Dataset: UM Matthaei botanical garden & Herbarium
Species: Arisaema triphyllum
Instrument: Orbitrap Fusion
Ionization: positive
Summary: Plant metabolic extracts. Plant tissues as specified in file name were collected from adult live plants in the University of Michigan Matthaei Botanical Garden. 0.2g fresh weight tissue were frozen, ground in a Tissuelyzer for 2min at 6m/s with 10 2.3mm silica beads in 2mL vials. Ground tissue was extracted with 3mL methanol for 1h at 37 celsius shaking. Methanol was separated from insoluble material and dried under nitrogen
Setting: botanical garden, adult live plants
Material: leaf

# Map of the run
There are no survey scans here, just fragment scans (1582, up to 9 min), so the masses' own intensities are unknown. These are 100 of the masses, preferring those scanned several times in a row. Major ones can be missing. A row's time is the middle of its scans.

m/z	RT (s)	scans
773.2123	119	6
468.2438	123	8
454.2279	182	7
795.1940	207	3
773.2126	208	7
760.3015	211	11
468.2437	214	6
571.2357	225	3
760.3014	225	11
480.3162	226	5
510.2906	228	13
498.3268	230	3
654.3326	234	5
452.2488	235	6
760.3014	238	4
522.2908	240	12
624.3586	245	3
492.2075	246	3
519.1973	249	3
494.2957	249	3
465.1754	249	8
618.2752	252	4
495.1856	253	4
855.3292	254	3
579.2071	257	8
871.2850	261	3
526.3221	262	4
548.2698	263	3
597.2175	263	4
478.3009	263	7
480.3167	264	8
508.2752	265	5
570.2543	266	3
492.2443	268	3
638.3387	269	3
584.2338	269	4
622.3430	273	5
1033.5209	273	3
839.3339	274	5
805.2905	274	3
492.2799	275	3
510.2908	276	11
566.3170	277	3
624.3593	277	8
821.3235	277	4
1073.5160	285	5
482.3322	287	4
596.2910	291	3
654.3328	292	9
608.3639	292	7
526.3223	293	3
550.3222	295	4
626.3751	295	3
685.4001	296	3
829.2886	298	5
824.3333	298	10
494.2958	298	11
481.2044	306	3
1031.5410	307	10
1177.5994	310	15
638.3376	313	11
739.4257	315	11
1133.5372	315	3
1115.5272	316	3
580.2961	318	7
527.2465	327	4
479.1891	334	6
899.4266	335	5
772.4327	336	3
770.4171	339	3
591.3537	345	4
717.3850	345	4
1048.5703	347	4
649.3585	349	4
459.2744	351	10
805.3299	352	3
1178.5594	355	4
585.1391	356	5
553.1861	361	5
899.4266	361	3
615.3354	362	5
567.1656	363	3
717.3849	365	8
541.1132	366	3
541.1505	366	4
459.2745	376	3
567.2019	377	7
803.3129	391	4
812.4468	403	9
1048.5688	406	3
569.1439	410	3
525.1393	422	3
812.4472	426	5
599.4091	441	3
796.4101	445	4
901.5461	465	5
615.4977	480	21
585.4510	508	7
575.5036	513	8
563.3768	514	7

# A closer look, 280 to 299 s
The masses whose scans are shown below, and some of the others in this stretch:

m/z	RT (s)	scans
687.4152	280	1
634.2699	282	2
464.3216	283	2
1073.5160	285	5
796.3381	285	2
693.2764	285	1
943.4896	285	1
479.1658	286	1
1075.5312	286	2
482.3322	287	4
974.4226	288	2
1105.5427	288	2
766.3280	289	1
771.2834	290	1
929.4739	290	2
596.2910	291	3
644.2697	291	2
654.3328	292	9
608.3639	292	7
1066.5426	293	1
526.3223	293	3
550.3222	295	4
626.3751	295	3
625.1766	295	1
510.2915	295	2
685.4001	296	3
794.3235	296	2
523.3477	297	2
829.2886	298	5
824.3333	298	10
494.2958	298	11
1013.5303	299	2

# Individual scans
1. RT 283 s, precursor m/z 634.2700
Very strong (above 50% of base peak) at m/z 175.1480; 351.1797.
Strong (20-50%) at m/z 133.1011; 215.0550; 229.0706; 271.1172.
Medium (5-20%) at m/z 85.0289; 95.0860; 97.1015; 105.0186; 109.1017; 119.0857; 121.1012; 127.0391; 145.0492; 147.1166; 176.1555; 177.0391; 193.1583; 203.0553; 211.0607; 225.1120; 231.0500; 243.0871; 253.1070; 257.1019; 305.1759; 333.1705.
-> Ion C28H44NO15+, likely [M+NH4]+ of C28H40O15; structure open. Confidence 0.77.

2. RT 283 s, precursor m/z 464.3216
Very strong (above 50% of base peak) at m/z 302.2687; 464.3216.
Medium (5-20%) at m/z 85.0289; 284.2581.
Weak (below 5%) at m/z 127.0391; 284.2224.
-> Assigned ions: 302.2687 C17H36NO3+, 284.2581 C17H34NO2+. Ion C23H46NO8+, likely [M+H]+ of C23H45NO8; structure open. Confidence 0.89.

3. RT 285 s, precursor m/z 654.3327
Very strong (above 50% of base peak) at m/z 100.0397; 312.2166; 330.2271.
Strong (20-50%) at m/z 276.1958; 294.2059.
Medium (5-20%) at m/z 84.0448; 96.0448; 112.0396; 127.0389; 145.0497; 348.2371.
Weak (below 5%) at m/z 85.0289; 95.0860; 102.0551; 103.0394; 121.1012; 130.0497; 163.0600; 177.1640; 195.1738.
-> Ion formula probably C29H52NO15+. Confidence 0.67.

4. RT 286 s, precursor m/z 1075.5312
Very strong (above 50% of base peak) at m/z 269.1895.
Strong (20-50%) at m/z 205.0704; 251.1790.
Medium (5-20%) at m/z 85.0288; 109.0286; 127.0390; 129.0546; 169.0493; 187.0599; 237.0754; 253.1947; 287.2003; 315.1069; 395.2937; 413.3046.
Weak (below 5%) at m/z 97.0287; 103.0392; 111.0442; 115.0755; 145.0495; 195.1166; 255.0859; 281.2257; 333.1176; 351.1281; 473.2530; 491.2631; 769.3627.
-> Fragments: 269.1895 C19H25O+, 251.1790 C19H23+, 205.0704 C8H13O6+, 85.0288 C4H5O2+. Ion C52H83O23+, likely [M+H]+ of C52H82O23; structure open. Confidence 0.88. Class: Steroids and steroid derivatives.

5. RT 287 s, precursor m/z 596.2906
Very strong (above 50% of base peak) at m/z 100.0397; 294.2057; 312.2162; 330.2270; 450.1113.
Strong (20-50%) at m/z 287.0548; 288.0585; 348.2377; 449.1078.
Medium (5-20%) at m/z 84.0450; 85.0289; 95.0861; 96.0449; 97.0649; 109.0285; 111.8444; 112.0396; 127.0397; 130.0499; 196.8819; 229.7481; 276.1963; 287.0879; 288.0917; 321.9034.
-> Low-mass fragments fit 112.0396 C5H6NO2+, 100.0397 C4H6NO2+, 96.0449 C5H6NO+, 85.0289 C4H5O2+, 84.0450 C4H6NO+.

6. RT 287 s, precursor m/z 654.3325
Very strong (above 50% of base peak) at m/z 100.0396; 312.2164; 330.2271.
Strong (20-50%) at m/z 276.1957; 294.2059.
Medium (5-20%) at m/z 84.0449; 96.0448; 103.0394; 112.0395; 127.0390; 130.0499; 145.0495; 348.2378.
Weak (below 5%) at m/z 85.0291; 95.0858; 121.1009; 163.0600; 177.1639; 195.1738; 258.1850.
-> Fragments: 348.2378 C17H34NO6+, 330.2271 C17H32NO5+, 312.2164 C17H30NO4+, 294.2059 C17H28NO3+, 276.1957 C17H26NO2+, 100.0396 C4H6NO2+. Ion formula probably C29H52NO15+. Confidence 0.67.

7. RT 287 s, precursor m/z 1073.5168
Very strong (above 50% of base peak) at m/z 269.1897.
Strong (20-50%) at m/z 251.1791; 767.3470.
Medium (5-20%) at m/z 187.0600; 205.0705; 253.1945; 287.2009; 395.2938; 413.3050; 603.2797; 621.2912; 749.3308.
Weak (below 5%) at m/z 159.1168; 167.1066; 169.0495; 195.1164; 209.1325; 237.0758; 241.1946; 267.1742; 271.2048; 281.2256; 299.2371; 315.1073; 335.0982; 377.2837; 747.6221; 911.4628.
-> The ion is C52H81O23+. Confidence 0.97.

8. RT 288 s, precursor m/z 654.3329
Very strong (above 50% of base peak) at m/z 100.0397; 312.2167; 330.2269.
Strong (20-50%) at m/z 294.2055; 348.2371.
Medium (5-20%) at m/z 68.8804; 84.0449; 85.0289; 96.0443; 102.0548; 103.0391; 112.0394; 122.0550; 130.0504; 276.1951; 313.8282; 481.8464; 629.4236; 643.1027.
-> Assigned ions: 348.2371 C17H34NO6+, 330.2269 C17H32NO5+, 312.2167 C17H30NO4+, 100.0397 C4H6NO2+. Ion formula probably C29H52NO15+. Confidence 0.67.

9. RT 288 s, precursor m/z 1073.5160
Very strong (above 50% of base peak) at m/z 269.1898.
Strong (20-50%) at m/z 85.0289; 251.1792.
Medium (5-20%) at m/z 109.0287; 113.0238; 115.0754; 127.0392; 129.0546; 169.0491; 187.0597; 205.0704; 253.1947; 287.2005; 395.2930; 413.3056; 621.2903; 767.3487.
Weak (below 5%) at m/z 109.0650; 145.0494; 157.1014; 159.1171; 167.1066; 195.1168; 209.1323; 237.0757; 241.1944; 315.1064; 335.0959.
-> Fragments: 269.1898 C19H25O+, 251.1792 C19H23+, 85.0289 C4H5O2+. The ion is C52H81O23+. Confidence 0.97.

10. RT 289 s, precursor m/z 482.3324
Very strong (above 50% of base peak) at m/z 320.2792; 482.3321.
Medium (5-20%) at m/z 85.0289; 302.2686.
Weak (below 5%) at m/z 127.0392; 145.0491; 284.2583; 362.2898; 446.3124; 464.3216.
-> The ion is C23H48NO9+. Confidence 0.97.

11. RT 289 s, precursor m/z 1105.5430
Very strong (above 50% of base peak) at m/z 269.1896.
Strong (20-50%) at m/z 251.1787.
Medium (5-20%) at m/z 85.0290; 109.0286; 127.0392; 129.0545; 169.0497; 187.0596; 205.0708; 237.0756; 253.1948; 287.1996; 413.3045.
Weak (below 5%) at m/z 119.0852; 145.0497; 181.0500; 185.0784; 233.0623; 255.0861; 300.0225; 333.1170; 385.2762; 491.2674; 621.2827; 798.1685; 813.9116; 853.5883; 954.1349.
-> The ion is C53H85O24+. Confidence 0.99. Class: Steroids and steroid derivatives.

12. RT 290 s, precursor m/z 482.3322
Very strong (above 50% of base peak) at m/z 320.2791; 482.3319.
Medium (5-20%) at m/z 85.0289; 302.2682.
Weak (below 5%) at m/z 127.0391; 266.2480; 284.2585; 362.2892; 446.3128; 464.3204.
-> The ion is C23H48NO9+. Confidence 0.97.

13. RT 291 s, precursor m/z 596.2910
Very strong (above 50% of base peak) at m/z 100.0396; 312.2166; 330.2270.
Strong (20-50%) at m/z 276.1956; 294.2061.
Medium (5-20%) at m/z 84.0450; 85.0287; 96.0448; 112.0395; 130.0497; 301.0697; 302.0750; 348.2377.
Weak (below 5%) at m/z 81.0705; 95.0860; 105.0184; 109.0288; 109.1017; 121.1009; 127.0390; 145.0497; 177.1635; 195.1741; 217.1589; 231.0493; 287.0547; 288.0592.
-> Formula candidates: C26H46NO14+ 0.90. Low-mass fragments fit 130.0497 C5H8NO3+, 112.0395 C5H6NO2+, 100.0396 C4H6NO2+, 96.0448 C5H6NO+, 84.0450 C4H6NO+.

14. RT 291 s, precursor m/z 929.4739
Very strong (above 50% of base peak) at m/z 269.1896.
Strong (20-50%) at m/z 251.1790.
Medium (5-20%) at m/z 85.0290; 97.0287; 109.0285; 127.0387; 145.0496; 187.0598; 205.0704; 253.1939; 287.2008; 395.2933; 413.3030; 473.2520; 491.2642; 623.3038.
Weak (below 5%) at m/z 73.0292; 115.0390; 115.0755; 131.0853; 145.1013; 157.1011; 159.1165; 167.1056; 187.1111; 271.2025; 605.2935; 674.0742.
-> Ion C46H73O19+, likely [M+H]+ of C46H72O19; structure open. Confidence 0.85.

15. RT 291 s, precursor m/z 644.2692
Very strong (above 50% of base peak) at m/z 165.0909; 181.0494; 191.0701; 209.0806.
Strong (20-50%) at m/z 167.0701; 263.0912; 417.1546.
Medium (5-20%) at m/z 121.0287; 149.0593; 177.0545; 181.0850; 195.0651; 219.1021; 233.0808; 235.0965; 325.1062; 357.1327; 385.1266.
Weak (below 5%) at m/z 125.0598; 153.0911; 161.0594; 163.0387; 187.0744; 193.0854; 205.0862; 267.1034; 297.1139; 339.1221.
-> Assigned product ions: 191.0701 C11H11O3+, 165.0909 C10H13O2+. Ion C33H42NO12+, likely [M+NH4]+ of C33H38O12; structure open. Confidence 0.72.

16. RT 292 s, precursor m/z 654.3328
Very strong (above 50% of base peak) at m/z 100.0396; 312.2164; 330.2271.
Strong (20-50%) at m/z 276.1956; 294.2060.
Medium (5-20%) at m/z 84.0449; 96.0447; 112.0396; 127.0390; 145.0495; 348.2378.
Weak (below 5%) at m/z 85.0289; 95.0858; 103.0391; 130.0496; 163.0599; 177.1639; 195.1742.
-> Assigned ions: 348.2378 C17H34NO6+, 330.2271 C17H32NO5+, 312.2164 C17H30NO4+, 294.2060 C17H28NO3+, 276.1956 C17H26NO2+, 100.0396 C4H6NO2+. Ion formula probably C29H52NO15+. Confidence 0.67.

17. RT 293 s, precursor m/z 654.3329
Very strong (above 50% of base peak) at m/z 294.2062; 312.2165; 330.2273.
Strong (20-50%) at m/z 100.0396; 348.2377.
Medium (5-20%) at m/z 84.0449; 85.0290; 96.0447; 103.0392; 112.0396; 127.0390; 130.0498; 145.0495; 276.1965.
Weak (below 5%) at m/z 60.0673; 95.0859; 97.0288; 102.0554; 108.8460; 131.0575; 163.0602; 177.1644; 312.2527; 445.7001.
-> Assigned product ions: 330.2273 C17H32NO5+, 312.2165 C17H30NO4+, 294.2062 C17H28NO3+, 100.0396 C4H6NO2+. Ion formula probably C29H52NO15+. Confidence 0.67.

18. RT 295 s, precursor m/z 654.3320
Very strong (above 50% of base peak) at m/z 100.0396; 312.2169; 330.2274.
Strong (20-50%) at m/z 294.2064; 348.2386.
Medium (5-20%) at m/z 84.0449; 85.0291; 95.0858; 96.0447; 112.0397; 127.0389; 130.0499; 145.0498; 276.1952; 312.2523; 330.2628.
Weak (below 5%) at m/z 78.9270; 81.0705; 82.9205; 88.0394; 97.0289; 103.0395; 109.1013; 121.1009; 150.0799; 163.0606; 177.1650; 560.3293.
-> Fragment formulas: 348.2386 C17H34NO6+, 330.2274 C17H32NO5+, 312.2169 C17H30NO4+, 294.2064 C17H28NO3+, 276.1952 C17H26NO2+, 100.0396 C4H6NO2+. Ion formula probably C29H52NO15+. Confidence 0.67.

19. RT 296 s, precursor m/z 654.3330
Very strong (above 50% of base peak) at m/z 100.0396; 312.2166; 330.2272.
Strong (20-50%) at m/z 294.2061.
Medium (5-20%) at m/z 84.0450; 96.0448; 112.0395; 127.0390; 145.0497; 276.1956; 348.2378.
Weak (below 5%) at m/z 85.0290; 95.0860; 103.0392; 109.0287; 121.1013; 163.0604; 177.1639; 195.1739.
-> Fragment formulas: 330.2272 C17H32NO5+, 312.2166 C17H30NO4+, 294.2061 C17H28NO3+, 100.0396 C4H6NO2+. Ion formula probably C29H52NO15+. Confidence 0.67.

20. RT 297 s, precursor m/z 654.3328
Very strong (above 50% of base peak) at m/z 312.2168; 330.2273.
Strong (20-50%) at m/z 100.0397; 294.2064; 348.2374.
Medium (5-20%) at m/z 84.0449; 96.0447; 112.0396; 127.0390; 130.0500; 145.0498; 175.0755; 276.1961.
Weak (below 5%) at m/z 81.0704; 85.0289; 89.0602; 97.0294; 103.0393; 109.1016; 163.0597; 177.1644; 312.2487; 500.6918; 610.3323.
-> Fragment formulas: 330.2273 C17H32NO5+, 312.2168 C17H30NO4+, 294.2064 C17H28NO3+, 100.0397 C4H6NO2+. Ion formula probably C29H52NO15+. Confidence 0.67.

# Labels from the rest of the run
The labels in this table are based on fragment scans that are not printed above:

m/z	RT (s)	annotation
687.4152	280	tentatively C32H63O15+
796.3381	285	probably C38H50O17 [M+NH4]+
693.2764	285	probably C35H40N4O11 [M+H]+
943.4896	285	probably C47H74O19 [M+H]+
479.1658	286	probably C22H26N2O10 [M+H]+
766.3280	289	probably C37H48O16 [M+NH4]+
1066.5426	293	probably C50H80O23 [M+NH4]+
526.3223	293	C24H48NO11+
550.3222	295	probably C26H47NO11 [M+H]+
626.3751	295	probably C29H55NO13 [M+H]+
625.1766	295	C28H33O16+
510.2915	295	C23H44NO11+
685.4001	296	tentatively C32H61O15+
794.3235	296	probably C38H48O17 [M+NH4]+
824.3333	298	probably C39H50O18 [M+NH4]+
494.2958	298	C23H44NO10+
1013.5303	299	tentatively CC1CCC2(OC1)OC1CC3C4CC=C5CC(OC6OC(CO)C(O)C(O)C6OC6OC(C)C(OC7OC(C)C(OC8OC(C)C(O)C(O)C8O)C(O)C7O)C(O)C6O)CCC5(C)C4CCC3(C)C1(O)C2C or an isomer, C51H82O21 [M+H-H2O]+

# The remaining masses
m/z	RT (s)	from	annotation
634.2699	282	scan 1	probably C28H40O15 [M+NH4]+
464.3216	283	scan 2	probably C23H45NO8 [M+H]+
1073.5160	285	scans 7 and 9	C52H81O23+
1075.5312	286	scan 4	probably C52H82O23 [M+H]+
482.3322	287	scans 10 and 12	C23H48NO9+
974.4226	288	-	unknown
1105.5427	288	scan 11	C53H85O24+
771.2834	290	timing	probably [M+Na]+ of the molecule that gives 766.3280 (C37H48O16)
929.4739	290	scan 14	probably C46H72O19 [M+H]+
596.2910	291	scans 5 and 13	unknown
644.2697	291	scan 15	probably C33H38O12 [M+NH4]+
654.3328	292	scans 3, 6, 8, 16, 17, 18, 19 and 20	tentatively C29H52NO15+
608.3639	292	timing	probably [M+H-H2O]+ of the molecule that gives 626.3751 (C29H55NO13)
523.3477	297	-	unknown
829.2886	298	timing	probably [M+Na]+ of the molecule that gives 824.3333 (C39H50O18)

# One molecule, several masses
- At 289 s, 2 masses probably come from one molecule, C37H48O16: 766.3280 [M+NH4]+ and 771.2834 [M+Na]+.
- At 295 s, 2 masses probably come from one molecule, C29H55NO13: 626.3751 [M+H]+ and 608.3639 [M+H-H2O]+.
- At 298 s, 2 masses probably come from one molecule, C39H50O18: 824.3333 [M+NH4]+ and 829.2886 [M+Na]+.